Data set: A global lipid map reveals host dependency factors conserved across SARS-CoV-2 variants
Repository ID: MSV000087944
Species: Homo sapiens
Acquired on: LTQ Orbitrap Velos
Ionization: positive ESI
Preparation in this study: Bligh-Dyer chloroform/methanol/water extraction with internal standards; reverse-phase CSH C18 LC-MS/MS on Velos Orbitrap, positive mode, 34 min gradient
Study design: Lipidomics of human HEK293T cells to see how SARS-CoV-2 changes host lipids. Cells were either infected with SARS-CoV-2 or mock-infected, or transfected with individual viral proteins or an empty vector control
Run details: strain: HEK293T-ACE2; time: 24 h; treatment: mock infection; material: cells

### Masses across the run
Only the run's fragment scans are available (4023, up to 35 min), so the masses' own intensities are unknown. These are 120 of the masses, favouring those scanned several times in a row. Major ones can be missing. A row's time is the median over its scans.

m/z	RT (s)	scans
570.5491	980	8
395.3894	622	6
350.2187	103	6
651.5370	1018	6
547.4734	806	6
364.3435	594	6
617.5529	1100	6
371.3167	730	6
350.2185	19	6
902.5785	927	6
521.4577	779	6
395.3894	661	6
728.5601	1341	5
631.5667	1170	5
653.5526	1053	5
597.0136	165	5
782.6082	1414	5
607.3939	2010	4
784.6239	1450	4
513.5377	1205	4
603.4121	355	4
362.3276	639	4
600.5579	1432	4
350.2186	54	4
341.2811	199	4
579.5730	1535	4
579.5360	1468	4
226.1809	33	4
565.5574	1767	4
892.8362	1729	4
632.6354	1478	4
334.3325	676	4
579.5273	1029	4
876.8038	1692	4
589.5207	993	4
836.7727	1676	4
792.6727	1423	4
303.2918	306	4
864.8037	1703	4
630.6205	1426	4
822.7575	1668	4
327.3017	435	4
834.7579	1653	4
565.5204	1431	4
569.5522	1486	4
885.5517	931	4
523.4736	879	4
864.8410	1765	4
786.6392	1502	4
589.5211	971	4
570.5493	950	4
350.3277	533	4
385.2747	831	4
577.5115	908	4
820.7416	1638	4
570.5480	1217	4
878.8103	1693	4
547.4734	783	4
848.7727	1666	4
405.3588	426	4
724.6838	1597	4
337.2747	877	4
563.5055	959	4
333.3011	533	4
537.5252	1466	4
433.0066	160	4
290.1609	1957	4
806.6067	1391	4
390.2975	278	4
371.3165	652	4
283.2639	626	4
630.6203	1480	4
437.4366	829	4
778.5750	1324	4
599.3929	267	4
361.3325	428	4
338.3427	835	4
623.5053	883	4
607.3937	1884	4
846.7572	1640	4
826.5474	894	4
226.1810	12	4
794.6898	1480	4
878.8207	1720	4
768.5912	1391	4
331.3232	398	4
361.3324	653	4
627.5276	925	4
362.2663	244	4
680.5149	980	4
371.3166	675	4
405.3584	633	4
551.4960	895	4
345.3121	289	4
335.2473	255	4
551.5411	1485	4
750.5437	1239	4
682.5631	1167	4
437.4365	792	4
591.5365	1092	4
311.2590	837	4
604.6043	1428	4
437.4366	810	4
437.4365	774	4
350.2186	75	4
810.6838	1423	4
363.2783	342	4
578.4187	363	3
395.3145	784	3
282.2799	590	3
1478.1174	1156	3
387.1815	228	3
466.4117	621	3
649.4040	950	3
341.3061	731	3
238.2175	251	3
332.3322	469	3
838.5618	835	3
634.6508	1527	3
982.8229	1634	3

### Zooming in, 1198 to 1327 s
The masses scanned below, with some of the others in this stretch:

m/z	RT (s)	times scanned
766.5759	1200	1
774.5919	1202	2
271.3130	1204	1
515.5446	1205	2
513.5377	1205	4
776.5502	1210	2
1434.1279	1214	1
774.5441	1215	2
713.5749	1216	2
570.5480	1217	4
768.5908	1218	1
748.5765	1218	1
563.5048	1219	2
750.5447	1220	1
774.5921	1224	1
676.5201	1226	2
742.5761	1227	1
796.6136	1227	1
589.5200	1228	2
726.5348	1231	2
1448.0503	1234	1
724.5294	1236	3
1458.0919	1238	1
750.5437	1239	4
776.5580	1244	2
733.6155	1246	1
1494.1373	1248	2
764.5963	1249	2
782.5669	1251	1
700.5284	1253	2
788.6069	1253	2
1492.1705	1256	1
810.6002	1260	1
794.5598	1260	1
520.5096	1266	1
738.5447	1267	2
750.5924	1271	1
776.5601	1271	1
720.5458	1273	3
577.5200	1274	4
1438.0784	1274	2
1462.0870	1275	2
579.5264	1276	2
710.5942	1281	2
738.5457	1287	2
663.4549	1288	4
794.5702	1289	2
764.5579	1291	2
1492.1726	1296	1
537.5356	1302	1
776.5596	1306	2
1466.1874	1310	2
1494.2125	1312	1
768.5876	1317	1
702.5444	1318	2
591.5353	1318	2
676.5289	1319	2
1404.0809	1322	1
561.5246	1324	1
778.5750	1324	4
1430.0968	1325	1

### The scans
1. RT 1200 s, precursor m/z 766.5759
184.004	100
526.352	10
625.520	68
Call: Best ion formula, uncertain: C44H81NO7P+. A better scan would help confirm this.

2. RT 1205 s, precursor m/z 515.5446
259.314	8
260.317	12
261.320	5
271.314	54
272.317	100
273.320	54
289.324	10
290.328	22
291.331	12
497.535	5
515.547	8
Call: Reads as inorganic or metal-containing ion. A better scan would help confirm this.

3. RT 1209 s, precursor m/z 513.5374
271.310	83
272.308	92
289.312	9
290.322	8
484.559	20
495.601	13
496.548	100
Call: Reads as inorganic or metal-containing ion. A better scan would help confirm this.

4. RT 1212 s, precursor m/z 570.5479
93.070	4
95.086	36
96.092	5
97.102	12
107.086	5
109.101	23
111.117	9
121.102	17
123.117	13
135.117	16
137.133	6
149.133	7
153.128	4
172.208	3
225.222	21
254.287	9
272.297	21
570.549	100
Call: Best ion formula, uncertain: C35H72NO4+. A better scan would help confirm this.
Peak assignments: 93.070: C7H9+ | 95.086: C7H11+ | 97.102: C7H13+ | 107.086: C8H11+ | 109.101: C8H13+ | 111.117: C8H15+ | 121.102: C9H13+ | 123.117: C9H15+ | 135.117: C10H15+ | 137.133: C10H17+ | 149.133: C11H17+ | 153.128: C10H17O+ | 225.222: C15H29O+ | 254.287: C17H36N+ | 272.297: C17H38NO+ | 570.549: precursor

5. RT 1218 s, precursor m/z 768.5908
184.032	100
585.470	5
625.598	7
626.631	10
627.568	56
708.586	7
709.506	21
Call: Best ion formula, uncertain: C44H83NO7P+.
Peak assignments: 585.470: C34H66O5P+ | 625.598: C43H77O2+

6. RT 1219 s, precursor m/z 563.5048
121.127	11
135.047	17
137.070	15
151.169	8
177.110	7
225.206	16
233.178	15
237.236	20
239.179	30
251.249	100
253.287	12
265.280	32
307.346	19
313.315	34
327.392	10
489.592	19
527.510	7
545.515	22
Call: Ion formula C36H67O4+; adduct and structure open. A better scan would help confirm this. Some main peaks are unassigned, so the spectrum may be mixed.

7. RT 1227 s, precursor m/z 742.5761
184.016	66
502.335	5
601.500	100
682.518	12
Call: Best ion formula, uncertain: C42H81NO7P+.
Peak assignments: 184.016: C7H7NO3P+ | 601.500: C35H70O5P+ | 682.518: C39H73NO6P+ (loss of C3H8O)

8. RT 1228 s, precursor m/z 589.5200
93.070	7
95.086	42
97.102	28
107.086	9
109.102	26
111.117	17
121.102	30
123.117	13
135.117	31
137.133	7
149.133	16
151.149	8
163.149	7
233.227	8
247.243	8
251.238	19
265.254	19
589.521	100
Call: Ion C38H69O4+, likely [M+H-H2O]+ of C38H70O5; structure open.
Peak assignments: 93.070: C7H9+ | 95.086: C7H11+ | 97.102: C7H13+ | 107.086: C8H11+ | 109.102: C8H13+ | 111.117: C8H15+ | 121.102: C9H13+ | 123.117: C9H15+ | 135.117: C10H15+ | 137.133: C10H17+ | 149.133: C11H17+ | 151.149: C11H19+ | 163.149: C12H19+ | 233.227: C17H29+ | 247.243: C18H31+ | 251.238: C17H31O+ | 265.254: C18H33O+ | 589.521: precursor

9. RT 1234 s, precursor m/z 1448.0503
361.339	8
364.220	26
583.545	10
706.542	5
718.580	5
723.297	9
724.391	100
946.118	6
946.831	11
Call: Best ion formula, uncertain: C82H149N2O14P2+. This ion alone may not settle the call. Some main peaks are unassigned, so the spectrum may be mixed.

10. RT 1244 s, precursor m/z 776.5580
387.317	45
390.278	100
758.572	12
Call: Likely the lipid PE O-40:7 (C45H78NO7P, [M+H]+).

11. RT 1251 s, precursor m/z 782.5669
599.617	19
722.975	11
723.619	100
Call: Ion formula C42H82NNaO8P+; adduct and structure open. A better scan would help confirm this. Some main peaks are unassigned, so the spectrum may be mixed.

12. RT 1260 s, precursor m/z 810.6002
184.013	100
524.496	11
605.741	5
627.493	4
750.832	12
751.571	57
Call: Best ion formula, uncertain: C46H85NO8P+. A better scan would help confirm this.
Peak assignments: 751.571: C44H80O7P+ (loss of C2H5NO)

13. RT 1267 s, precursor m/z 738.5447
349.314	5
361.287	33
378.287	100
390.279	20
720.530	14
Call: Best ion formula, uncertain: C42H77NO7P+. A better scan would help confirm this.

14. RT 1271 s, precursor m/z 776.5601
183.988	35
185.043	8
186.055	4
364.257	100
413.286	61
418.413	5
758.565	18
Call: Best ion formula, uncertain: C45H79NO7P+. A better scan would help confirm this. Some main peaks are unassigned, so the spectrum may be mixed.

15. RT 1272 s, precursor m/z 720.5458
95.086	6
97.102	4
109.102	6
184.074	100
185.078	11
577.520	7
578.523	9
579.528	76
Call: Best ion formula, uncertain: C39H77NO8P+. What was isolated is the M+2 isotope of that ion.

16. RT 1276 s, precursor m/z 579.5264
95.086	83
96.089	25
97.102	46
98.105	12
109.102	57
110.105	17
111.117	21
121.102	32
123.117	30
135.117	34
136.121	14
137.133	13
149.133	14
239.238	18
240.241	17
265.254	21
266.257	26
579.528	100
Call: Low-mass fragments fit 149.133 C11H17+, 137.133 C10H17+, 135.117 C10H15+, 123.117 C9H15+, 121.102 C9H13+, 111.117 C8H15+, 109.102 C8H13+, 97.102 C7H13+, 95.086 C7H11+. No confident formula. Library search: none.

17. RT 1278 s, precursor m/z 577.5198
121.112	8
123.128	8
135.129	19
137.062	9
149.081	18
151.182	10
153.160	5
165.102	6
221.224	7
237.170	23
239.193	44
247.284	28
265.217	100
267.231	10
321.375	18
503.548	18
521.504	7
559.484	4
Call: Best ion formula, uncertain: C37H69O4+.

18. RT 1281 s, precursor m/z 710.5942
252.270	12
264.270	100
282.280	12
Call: Ion C42H80NO7+, likely [M+H-H2O]+ of C42H81NO8; structure open. Class: Sphingolipids.
Peak assignments: 252.270: C17H34N+ | 264.270: C18H34N+ | 282.280: C18H36NO+

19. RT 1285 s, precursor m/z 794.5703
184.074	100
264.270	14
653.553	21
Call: Ion formula C45H81NO8P+; adduct and structure open. Class: Glycerophospholipids.
Peak assignments: 184.074: C5H15NO4P+ | 264.270: C18H34N+ | 653.553: C43H73O4+

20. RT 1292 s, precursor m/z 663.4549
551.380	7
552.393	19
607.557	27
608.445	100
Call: Ion formula C42H64O4P+; adduct and structure open. A better scan would help confirm this. Some main peaks are unassigned, so the spectrum may be mixed.

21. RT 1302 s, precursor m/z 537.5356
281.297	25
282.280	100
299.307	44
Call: Likely N-[2-(hexadecanoylamino)ethyl]hexadecanamide, CCCCCCCCCCCCCCCC(=O)NCCNC(=O)CCCCCCCCCCCCCCC or a close isomer (C34H68N2O2, [M+H]+). Class: Fatty Acyls.
Peak assignments: 281.297: C18H37N2+ | 282.280: C18H36NO+ | 299.307: C18H39N2O+

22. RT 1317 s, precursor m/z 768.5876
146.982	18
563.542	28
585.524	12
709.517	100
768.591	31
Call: Best ion formula, uncertain: C42H84NNaO7P+. Class: Glycerophospholipids.
Peak assignments: 146.982: C2H5NaO4P+ | 709.517: C39H75NaO7P+ (loss of C3H9N) | 768.591: precursor

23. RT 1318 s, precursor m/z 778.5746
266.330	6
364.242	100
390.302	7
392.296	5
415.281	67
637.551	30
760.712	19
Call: Best ion formula, uncertain: C45H81NO7P+.
Peak assignments: 390.302: C24H40NO3+ | 415.281: C19H44O7P+

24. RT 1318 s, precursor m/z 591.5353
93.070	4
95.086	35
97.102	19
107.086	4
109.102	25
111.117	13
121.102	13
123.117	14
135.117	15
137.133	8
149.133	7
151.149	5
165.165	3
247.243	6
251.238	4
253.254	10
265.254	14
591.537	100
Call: Ion C38H71O4+, likely [M+H-H2O]+ of C38H72O5; structure open. Class: Glycerolipids.
Peak assignments: 93.070: C7H9+ | 95.086: C7H11+ | 97.102: C7H13+ | 107.086: C8H11+ | 109.102: C8H13+ | 111.117: C8H15+ | 121.102: C9H13+ | 123.117: C9H15+ | 135.117: C10H15+ | 137.133: C10H17+ | 149.133: C11H17+ | 151.149: C11H19+ | 165.165: C12H21+ | 247.243: C18H31+ | 251.238: C17H31O+ | 253.254: C17H33O+ | 265.254: C18H33O+ | 591.537: precursor

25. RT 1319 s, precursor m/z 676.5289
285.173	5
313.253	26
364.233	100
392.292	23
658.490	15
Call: Best ion formula, uncertain: C37H75NO7P+. A better scan would help confirm this.

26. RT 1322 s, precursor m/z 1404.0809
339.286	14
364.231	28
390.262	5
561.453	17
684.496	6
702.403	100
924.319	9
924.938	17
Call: Best ion formula, uncertain: C78H153N2O14P2+. This ion alone may not settle the call. Some main peaks are unassigned, so the spectrum may be mixed.

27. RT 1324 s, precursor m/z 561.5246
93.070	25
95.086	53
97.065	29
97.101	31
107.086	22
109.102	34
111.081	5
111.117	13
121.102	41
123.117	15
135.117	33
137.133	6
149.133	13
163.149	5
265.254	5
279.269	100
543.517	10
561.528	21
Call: Ion C37H69O3+, likely [M+H]+ of C37H68O3; structure open.
Peak assignments: 93.070: C7H9+ | 95.086: C7H11+ | 97.065: C6H9O+ | 97.101: C7H13+ | 107.086: C8H11+ | 109.102: C8H13+ | 111.081: C7H11O+ | 111.117: C8H15+ | 121.102: C9H13+ | 123.117: C9H15+ | 135.117: C10H15+ | 137.133: C10H17+ | 149.133: C11H17+ | 163.149: C12H19+ | 265.254: C18H33O+ | 279.269: C19H35O+ | 543.517: C37H67O2+ (loss of H2O) | 561.528: precursor

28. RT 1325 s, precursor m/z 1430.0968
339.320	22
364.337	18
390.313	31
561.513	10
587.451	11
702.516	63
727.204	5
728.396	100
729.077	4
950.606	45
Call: Ion formula C78H156N2NaO14P2+; adduct and structure open. This ion alone may not settle the call. Some main peaks are unassigned, so the spectrum may be mixed.

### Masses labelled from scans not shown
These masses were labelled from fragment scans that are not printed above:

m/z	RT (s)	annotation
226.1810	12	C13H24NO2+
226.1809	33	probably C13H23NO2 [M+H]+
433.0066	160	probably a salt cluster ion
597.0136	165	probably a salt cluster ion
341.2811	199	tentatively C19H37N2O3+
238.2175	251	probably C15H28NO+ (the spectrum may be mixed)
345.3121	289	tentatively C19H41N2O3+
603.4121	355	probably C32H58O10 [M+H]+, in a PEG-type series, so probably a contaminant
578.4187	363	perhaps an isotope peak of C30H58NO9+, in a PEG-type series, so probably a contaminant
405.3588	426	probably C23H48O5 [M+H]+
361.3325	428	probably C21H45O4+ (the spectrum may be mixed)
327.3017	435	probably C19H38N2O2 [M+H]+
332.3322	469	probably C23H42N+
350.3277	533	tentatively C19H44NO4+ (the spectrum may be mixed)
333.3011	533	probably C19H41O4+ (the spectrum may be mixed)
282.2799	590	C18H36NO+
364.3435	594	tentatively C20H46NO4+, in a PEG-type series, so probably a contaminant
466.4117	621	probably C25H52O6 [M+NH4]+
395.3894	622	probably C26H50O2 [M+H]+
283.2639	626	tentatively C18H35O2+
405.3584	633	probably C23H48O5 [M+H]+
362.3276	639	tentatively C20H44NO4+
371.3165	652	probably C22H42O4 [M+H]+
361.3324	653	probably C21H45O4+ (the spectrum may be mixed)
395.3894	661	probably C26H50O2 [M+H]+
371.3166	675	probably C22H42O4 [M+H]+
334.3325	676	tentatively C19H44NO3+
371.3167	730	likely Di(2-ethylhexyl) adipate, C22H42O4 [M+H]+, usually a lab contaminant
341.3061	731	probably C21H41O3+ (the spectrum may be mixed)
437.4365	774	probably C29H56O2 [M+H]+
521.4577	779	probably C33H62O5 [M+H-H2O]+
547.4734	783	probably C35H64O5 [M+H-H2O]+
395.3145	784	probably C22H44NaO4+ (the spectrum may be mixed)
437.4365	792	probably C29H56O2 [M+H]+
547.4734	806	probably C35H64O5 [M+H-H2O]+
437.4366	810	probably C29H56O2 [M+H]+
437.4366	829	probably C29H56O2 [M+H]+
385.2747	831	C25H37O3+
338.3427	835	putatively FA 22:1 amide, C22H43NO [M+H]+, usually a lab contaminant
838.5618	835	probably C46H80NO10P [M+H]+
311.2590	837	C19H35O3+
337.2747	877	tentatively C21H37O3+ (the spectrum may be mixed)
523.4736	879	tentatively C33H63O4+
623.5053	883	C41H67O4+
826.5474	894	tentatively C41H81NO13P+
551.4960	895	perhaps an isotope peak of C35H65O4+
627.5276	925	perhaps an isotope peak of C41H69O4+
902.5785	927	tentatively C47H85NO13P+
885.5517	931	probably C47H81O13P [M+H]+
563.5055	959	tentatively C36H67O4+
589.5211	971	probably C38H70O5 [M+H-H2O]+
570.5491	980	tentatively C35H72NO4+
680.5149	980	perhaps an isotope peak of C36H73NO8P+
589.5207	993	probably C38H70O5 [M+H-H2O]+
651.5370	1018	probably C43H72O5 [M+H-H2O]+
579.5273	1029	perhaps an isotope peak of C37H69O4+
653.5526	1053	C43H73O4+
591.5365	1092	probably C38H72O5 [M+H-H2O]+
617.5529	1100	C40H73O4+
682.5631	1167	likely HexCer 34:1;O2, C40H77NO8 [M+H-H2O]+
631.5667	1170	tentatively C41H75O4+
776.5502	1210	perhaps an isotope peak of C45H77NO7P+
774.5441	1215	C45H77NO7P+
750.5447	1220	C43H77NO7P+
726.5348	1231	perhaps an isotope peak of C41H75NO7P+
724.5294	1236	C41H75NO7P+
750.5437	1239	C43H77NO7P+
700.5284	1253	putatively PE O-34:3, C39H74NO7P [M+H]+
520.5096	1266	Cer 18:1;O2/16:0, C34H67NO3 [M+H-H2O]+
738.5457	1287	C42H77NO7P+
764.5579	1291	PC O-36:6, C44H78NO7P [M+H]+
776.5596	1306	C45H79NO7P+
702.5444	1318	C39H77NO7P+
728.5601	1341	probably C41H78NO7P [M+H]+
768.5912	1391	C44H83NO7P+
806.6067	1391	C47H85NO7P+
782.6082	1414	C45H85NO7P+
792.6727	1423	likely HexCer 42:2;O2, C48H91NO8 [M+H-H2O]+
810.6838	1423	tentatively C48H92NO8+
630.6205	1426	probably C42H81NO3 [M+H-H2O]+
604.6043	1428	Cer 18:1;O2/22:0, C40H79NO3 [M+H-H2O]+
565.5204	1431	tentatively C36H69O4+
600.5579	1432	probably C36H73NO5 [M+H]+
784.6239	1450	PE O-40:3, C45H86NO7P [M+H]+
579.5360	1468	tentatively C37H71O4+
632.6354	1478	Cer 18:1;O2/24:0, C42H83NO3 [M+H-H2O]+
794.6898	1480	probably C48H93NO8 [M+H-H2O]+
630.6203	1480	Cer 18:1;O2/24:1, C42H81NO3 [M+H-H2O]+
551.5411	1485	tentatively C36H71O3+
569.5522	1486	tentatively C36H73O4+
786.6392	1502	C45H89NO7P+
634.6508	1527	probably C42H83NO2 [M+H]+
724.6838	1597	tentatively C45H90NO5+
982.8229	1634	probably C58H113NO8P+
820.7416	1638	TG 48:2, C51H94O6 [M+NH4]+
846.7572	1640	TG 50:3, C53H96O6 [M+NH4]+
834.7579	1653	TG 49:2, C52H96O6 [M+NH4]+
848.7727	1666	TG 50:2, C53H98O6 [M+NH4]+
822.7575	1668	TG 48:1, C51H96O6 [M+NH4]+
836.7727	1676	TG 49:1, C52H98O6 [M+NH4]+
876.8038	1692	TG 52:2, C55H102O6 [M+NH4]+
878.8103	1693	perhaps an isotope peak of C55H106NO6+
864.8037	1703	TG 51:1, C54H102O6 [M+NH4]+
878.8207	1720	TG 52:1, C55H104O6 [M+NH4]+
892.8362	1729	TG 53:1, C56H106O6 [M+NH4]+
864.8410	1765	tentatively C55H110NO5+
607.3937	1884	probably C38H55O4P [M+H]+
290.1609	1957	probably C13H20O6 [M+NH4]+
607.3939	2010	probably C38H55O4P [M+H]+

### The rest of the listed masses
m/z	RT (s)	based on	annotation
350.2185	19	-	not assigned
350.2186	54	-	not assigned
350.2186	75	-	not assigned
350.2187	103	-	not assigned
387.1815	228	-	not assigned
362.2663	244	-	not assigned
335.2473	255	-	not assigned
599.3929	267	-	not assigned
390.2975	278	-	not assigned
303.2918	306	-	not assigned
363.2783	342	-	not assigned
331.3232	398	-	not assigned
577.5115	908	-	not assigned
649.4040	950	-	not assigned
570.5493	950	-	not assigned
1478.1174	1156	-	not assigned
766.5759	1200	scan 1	tentatively C44H81NO7P+
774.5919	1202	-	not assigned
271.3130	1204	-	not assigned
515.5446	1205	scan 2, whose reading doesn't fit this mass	not assigned
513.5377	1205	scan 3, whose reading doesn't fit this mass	not assigned
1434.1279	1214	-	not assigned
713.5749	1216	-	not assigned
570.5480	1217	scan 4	tentatively C35H72NO4+
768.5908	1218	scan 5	tentatively C44H83NO7P+
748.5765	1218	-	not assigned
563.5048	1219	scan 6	probably C36H67O4+ (the spectrum may be mixed)
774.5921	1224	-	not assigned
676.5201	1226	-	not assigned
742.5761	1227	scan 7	tentatively C42H81NO7P+
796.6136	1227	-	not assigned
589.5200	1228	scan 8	probably C38H70O5 [M+H-H2O]+
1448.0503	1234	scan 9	tentatively C82H149N2O14P2+ (the spectrum may be mixed)
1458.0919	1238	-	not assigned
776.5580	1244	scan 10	likely PE O-40:7, C45H78NO7P [M+H]+
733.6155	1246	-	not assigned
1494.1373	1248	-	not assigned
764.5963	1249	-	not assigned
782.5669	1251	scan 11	probably C42H82NNaO8P+ (the spectrum may be mixed)
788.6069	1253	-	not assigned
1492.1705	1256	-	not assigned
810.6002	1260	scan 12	tentatively C46H85NO8P+
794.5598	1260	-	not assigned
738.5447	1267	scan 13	tentatively C42H77NO7P+
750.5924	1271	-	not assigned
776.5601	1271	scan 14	tentatively C45H79NO7P+ (the spectrum may be mixed)
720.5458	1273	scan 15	perhaps an isotope peak of C39H77NO8P+
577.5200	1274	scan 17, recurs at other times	tentatively C37H69O4+ (perhaps background, or a peak's tail)
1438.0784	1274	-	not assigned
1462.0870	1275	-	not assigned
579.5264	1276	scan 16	not assigned
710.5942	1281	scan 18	probably C42H81NO8 [M+H-H2O]+
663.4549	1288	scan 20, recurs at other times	probably C42H64O4P+ (the spectrum may be mixed) (perhaps background, or a peak's tail)
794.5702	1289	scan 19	C45H81NO8P+
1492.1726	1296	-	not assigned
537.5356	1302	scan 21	likely N-[2-(hexadecanoylamino)ethyl]hexadecanamide or an isomer, C34H68N2O2 [M+H]+, usually a lab contaminant
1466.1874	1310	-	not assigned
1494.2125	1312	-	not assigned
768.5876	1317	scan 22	tentatively C42H84NNaO7P+
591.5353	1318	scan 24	probably C38H72O5 [M+H-H2O]+
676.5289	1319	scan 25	tentatively C37H75NO7P+
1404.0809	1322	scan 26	tentatively C78H153N2O14P2+ (the spectrum may be mixed)
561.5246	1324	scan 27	probably C37H68O3 [M+H]+
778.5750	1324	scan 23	tentatively C45H81NO7P+
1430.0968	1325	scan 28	probably C78H156N2NaO14P2+ (the spectrum may be mixed)
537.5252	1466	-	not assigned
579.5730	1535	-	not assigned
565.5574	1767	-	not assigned